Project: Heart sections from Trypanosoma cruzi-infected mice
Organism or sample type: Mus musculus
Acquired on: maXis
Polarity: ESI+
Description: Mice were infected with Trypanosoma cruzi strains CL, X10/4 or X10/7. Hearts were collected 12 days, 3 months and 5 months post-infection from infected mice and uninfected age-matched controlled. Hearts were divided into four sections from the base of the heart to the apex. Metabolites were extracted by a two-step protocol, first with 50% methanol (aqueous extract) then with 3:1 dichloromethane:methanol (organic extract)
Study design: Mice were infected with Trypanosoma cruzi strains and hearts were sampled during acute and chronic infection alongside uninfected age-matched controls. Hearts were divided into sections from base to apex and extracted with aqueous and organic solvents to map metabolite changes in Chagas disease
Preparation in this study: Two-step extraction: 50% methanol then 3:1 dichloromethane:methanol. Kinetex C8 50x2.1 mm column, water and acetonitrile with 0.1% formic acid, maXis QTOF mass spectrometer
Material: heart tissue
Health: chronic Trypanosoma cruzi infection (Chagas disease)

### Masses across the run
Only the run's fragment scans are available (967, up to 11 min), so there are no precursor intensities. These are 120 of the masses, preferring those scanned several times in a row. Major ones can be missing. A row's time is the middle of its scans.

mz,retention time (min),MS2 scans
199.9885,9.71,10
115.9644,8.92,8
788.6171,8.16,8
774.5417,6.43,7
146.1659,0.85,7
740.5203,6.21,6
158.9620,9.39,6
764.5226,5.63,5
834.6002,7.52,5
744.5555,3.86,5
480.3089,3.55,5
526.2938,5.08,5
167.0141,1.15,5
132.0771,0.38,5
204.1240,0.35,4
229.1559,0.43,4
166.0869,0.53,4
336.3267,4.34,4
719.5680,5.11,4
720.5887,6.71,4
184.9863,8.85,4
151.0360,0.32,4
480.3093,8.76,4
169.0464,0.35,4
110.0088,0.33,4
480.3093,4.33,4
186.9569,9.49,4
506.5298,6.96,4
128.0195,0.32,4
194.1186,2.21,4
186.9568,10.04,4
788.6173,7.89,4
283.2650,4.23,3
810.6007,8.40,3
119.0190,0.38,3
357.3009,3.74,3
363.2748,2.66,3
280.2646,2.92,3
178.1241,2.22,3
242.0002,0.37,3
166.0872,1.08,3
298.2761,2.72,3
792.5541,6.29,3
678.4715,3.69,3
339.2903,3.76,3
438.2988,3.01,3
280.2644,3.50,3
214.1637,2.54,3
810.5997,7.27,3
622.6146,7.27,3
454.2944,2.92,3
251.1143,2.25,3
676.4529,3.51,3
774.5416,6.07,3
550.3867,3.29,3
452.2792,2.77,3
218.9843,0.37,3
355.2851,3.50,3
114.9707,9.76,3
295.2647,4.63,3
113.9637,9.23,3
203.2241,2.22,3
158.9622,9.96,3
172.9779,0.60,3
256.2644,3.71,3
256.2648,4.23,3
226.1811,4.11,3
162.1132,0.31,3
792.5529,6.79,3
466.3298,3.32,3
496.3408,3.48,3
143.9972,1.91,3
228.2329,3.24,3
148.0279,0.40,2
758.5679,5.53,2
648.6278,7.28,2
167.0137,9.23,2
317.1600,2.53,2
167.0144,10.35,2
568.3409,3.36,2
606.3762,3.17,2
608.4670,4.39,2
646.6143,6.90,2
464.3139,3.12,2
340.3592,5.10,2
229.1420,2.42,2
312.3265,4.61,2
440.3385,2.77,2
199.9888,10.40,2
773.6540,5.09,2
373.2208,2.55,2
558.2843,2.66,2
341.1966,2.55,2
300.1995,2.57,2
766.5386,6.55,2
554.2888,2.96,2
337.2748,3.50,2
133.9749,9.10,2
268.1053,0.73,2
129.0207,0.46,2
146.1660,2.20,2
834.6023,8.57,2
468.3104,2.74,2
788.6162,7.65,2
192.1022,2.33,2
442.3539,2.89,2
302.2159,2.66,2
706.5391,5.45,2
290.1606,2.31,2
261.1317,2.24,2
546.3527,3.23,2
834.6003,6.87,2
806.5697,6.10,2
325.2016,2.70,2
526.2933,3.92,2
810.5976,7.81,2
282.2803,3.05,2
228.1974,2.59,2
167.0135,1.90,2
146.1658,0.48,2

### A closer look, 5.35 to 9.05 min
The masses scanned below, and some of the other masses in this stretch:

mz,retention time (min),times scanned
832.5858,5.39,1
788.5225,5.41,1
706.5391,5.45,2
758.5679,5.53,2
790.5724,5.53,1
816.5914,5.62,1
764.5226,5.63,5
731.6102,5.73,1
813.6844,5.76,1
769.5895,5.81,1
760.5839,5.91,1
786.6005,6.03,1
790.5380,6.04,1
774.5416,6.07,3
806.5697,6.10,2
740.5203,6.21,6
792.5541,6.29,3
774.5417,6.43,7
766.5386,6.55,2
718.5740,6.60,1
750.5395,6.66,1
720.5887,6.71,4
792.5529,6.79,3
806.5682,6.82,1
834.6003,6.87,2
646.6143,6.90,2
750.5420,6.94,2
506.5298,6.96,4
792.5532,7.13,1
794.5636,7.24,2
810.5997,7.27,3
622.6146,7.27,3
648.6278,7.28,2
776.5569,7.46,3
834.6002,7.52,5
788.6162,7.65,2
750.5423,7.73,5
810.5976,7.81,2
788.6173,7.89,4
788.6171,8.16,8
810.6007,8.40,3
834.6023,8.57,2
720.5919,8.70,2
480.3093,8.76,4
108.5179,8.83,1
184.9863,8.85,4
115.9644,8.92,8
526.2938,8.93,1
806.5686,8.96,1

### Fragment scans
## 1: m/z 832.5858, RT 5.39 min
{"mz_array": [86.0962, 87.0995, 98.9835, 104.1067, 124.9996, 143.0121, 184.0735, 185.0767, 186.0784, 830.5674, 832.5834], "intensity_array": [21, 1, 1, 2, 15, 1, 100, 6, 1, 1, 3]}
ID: Lipid: PC 40:7 (C48H82NO8P, [M+H]+).
Fragment ions:
  86.0962 C5H12N+
  832.5834 precursor

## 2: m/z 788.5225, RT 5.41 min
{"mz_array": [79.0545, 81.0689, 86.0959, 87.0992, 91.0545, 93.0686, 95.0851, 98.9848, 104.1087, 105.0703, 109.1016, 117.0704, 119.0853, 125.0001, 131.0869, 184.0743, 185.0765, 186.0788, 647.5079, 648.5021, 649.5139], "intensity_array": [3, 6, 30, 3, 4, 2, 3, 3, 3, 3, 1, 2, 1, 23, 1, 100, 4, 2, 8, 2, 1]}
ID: Tentative composition C45H75NO8P+. This scan alone may not settle the call.
Fragment ions:
  81.0689 C6H9+
  86.0959 C5H12N+
  647.5079 C43H67O4+

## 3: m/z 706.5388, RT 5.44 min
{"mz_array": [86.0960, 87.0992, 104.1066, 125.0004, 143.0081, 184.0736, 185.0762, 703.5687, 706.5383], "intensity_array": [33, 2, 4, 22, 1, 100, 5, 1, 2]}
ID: Fragments are those of a phosphatidylcholine. Mass fits PC 30:0, C38H76NO8P, as [M+H]+.
Fragment ions:
  86.0960 C5H12N+
  104.1066 C5H14NO+
  706.5383 precursor

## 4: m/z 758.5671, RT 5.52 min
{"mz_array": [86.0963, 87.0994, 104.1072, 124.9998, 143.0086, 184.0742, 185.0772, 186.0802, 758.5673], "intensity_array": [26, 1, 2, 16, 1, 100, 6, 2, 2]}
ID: [M+H]+ of PC 34:2, C42H80NO8P (rule-based lipid annotation).
Fragment ions:
  86.0963 C5H12N+
  758.5673 precursor

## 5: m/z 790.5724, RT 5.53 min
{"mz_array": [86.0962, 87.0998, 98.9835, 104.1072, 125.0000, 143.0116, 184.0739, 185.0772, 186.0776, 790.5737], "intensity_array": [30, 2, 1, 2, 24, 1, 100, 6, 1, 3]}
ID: ether phosphatidylcholine; PC O-38:7; C46H80NO7P; [M+H]+.
Fragment ions:
  86.0962 C5H12N+
  790.5737 precursor

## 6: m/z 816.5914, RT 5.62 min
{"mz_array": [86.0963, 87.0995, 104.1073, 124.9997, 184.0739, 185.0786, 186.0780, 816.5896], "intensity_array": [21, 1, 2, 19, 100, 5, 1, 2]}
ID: Tentative composition C46H84NNaO7P+. Likely class: Glycerophospholipids.
Fragment ions:
  86.0963 C5H12N+
  816.5896 precursor

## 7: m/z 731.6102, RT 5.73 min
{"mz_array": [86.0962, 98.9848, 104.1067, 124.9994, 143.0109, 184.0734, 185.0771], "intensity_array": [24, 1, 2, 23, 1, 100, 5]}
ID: Lipid: SM 36:1;O2 (C41H83N2O6P, [M+H]+).
Fragment ions:
  86.0962 C5H12N+

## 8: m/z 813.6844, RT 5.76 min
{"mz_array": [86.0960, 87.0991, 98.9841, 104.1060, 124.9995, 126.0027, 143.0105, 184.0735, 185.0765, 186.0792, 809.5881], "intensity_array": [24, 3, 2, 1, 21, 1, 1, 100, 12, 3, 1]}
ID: SM 42:2;O2, C47H93N2O6P, [M+H]+; sphingomyelin by its class-specific fragments.
Fragment ions:
  86.0960 C5H12N+

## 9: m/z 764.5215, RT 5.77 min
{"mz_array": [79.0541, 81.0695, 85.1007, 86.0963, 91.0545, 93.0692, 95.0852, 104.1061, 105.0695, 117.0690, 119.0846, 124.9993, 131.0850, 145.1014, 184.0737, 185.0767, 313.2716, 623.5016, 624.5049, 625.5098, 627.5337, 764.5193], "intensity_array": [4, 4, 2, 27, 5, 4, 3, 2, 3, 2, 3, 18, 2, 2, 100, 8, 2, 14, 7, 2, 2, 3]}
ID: Tentative composition C43H75NO8P+. Likely class: Glycerophospholipids.
Fragment ions:
  79.0541 C6H7+
  86.0963 C5H12N+
  91.0545 C7H7+
  764.5193 precursor

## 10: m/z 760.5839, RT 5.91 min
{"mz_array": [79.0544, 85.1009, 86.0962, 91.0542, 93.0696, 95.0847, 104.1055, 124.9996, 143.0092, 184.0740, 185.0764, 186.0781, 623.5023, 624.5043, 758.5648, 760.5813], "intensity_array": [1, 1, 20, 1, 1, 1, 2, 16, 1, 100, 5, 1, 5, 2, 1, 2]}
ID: [M+H]+ of PC 34:1, C42H82NO8P (rule-based lipid annotation).
Fragment ions:
  86.0962 C5H12N+
  760.5813 precursor

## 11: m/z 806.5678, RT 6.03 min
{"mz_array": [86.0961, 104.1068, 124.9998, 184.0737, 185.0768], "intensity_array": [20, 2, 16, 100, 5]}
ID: phosphatidylcholine; PC 38:6; C46H80NO8P; [M+H]+.
Fragment ions:
  86.0961 C5H12N+

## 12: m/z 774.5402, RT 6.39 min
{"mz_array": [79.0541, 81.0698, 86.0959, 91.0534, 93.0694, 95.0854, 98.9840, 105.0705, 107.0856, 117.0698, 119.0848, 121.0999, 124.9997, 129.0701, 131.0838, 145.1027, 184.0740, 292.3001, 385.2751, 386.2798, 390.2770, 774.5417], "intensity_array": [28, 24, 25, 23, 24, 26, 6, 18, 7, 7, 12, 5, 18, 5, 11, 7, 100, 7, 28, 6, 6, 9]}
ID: Tentative composition C45H77NO7P+.
Fragment ions:
  79.0541 C6H7+
  81.0698 C6H9+
  86.0959 C5H12N+
  91.0534 C7H7+
  93.0694 C7H9+
  95.0854 C7H11+
  98.9840 H4O4P+
  105.0705 C8H9+
  107.0856 C8H11+
  117.0698 C9H9+
  119.0848 C9H11+
  121.0999 C9H13+
  129.0701 C10H9+
  292.3001 C20H38N+
  385.2751 C25H37O3+
  774.5417 precursor

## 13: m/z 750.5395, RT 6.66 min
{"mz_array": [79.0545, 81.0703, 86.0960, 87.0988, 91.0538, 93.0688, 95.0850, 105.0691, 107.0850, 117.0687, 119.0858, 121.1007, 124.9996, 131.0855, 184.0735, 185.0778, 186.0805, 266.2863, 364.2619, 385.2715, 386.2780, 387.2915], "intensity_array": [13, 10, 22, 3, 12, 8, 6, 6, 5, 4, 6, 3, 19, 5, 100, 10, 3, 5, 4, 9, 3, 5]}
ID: Tentative composition C43H77NO7P+. Likely class: Glycerophospholipids.
Fragment ions:
  79.0545 C6H7+
  81.0703 C6H9+
  86.0960 C5H12N+
  91.0538 C7H7+
  93.0688 C7H9+
  95.0850 C7H11+
  105.0691 C8H9+
  107.0850 C8H11+
  119.0858 C9H11+
  131.0855 C10H11+
  266.2863 C18H36N+

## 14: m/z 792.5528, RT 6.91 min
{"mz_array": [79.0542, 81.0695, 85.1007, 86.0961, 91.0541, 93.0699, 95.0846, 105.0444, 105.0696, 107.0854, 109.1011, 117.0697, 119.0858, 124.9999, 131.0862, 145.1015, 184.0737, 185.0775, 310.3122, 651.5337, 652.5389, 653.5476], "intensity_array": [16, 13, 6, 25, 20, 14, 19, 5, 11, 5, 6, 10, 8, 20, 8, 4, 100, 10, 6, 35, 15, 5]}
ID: Tentative composition C45H79NO8P+. This scan alone may not settle the call.
Fragment ions:
  79.0542 C6H7+
  81.0695 C6H9+
  85.1007 C6H13+
  86.0961 C5H12N+
  91.0541 C7H7+
  93.0699 C7H9+
  95.0846 C7H11+
  105.0696 C8H9+
  107.0854 C8H11+
  109.1011 C8H13+
  117.0697 C9H9+
  119.0858 C9H11+
  131.0862 C10H11+
  145.1015 C11H13+
  310.3122 C20H40NO+
  651.5337 C43H71O4+

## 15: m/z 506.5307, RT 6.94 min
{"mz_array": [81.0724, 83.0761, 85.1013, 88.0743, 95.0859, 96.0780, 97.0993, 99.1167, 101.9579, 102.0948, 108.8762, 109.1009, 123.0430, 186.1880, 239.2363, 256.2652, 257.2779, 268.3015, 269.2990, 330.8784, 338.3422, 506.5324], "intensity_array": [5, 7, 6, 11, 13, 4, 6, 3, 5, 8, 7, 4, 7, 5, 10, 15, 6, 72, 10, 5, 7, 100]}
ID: C34H68NO+; most likely C34H67NO as [M+H]+. No structure assigned. This scan alone may not settle the call.
Ranked candidates:
  N-[(Z)-octadec-9-enyl]hexadecanamide, CCCCCCCCC=CCCCCCCCCNC(=O)CCCCCCCCCCCCCCC as [M+H]+: 0.35
  N-[(2S,3R)-3-hydroxyoctadecan-2-yl]hexadecanamide, CCCCCCCCCCCCCCCC(=O)NC(C)C(O)CCCCCCCCCCCCCCC as [M+H-H2O]+: 0.03
  N-octadec-1-enylhexadecanamide, CCCCCCCCCCCCCCCCC=CNC(=O)CCCCCCCCCCCCCCC as [M+H]+: 0.03
  not listed: 0.59
Fragment ions:
  85.1013 C6H13+
  88.0743 C4H10NO+
  95.0859 C7H11+
  99.1167 C7H15+
  109.1009 C8H13+
  239.2363 C16H31O+
  256.2652 C16H34NO+
  268.3015 C18H38N+
  338.3422 C22H44NO+
  506.5324 precursor

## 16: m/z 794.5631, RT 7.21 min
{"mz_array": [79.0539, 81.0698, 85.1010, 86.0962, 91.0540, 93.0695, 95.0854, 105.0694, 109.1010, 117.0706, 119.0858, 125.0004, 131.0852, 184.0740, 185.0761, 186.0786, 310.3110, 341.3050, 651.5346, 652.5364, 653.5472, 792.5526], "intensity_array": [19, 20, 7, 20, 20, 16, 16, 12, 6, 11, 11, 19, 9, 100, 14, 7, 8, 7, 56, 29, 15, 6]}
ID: Ion formula C45H81NO8P+; adduct and structure open. Likely class: Glycerophospholipids. This scan alone may not settle the call.
Fragment ions:
  79.0539 C6H7+
  81.0698 C6H9+
  85.1010 C6H13+
  86.0962 C5H12N+
  91.0540 C7H7+
  93.0695 C7H9+
  95.0854 C7H11+
  105.0694 C8H9+
  109.1010 C8H13+
  117.0706 C9H9+
  119.0858 C9H11+
  131.0852 C10H11+
  310.3110 C20H40NO+
  341.3050 C21H41O3+

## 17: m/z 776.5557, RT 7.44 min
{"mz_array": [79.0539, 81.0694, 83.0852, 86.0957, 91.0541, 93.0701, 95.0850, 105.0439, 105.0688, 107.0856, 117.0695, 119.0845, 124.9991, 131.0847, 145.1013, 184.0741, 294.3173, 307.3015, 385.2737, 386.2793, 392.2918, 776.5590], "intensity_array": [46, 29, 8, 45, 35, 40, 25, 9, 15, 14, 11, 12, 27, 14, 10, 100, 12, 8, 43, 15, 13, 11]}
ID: Tentative composition C45H79NO7P+. Likely class: Glycerophospholipids.
Fragment ions:
  79.0539 C6H7+
  81.0694 C6H9+
  83.0852 C6H11+
  86.0957 C5H12N+
  91.0541 C7H7+
  93.0701 C7H9+
  95.0850 C7H11+
  105.0688 C8H9+
  107.0856 C8H11+
  117.0695 C9H9+
  119.0845 C9H11+
  131.0847 C10H11+
  145.1013 C11H13+
  294.3173 C20H40N+
  307.3015 C21H39O+
  776.5590 precursor

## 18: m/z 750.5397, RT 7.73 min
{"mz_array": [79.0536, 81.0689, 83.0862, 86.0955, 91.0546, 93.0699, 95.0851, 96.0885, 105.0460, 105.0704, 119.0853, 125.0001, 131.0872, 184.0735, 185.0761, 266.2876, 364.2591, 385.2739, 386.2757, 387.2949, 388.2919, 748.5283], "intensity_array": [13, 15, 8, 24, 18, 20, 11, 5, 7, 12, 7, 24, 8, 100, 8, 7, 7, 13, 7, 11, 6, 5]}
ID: Tentative composition C43H77NO7P+. Likely class: Glycerophospholipids.
Fragment ions:
  79.0536 C6H7+
  81.0689 C6H9+
  83.0862 C6H11+
  86.0955 C5H12N+
  91.0546 C7H7+
  93.0699 C7H9+
  95.0851 C7H11+
  105.0704 C8H9+
  119.0853 C9H11+
  364.2591 C18H39NO4P+

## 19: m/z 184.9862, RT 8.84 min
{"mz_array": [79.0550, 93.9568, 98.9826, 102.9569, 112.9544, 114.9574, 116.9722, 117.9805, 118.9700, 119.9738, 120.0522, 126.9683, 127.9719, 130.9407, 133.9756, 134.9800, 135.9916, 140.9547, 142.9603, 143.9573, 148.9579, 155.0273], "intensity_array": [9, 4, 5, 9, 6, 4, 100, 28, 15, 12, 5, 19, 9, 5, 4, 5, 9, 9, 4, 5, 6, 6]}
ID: Likely inorganic or metal-containing ion.

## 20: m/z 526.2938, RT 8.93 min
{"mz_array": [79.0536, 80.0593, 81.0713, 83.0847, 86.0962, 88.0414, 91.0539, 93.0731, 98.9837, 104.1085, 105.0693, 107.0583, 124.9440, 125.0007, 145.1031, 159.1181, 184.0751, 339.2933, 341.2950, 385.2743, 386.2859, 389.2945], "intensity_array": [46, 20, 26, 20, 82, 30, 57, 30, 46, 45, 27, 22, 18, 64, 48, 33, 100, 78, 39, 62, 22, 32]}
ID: Tentative composition C27H45NO7P+. The call may need more than this one scan.
Fragment ions:
  79.0536 C6H7+
  81.0713 C6H9+
  83.0847 C6H11+
  86.0962 C5H12N+
  91.0539 C7H7+
  98.9837 H4O4P+
  105.0693 C8H9+
  159.1181 C12H15+
  385.2743 C25H37O3+

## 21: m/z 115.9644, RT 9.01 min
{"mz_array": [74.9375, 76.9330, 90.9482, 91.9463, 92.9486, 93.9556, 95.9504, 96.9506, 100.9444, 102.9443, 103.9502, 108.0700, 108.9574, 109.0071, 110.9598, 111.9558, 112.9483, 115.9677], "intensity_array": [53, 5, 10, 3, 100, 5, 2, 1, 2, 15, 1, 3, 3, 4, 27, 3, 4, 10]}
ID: Likely inorganic or metal-containing ion.

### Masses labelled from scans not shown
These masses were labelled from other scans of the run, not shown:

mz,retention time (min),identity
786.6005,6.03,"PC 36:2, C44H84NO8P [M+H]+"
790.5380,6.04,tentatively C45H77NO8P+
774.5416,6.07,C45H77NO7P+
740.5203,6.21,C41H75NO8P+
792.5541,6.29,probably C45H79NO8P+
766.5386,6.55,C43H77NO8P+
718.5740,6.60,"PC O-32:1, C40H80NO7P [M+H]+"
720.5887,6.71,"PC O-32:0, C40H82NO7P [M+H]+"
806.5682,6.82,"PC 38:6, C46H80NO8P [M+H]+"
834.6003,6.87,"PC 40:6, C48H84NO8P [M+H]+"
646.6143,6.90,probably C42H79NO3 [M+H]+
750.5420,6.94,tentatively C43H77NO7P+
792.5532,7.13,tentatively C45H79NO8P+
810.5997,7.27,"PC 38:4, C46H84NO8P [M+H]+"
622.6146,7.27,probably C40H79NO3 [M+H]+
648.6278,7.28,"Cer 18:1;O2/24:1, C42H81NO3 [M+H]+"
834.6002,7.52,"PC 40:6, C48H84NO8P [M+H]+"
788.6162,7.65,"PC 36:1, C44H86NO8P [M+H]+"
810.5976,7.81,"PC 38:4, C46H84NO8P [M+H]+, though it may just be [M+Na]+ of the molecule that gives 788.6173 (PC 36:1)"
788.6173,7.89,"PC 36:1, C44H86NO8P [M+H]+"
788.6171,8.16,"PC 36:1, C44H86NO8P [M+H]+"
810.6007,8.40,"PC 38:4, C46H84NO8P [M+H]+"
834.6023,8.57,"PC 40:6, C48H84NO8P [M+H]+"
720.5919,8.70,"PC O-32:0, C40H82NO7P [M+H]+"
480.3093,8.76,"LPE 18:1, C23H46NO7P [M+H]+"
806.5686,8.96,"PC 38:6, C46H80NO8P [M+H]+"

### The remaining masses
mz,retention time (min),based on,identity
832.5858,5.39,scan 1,"PC 40:7, C48H82NO8P [M+H]+"
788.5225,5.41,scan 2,tentatively C45H75NO8P+
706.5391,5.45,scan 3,"PC 30:0, C38H76NO8P [M+H]+"
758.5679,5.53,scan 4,"PC 34:2, C42H80NO8P [M+H]+"
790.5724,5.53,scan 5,"PC O-38:7, C46H80NO7P [M+H]+"
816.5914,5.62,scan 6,tentatively C46H84NNaO7P+
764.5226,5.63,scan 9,tentatively C43H75NO8P+
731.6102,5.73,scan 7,"SM 36:1;O2, C41H83N2O6P [M+H]+"
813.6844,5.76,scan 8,"SM 42:2;O2, C47H93N2O6P [M+H]+"
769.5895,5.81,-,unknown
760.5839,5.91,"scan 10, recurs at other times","PC 34:1, C42H82NO8P [M+H]+ (perhaps background, or a peak's tail)"
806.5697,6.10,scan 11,"PC 38:6, C46H80NO8P [M+H]+"
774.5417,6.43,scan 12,tentatively C45H77NO7P+
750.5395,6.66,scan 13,tentatively C43H77NO7P+
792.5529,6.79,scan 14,tentatively C45H79NO8P+
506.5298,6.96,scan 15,probably C34H67NO [M+H]+
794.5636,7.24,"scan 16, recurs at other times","probably C45H81NO8P+ (perhaps background, or a peak's tail)"
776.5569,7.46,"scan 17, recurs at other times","tentatively C45H79NO7P+ (perhaps background, or a peak's tail)"
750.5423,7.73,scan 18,tentatively C43H77NO7P+
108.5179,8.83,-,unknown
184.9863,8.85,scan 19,probably an inorganic or metal-containing ion
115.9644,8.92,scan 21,probably an inorganic or metal-containing ion
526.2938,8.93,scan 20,tentatively C27H45NO7P+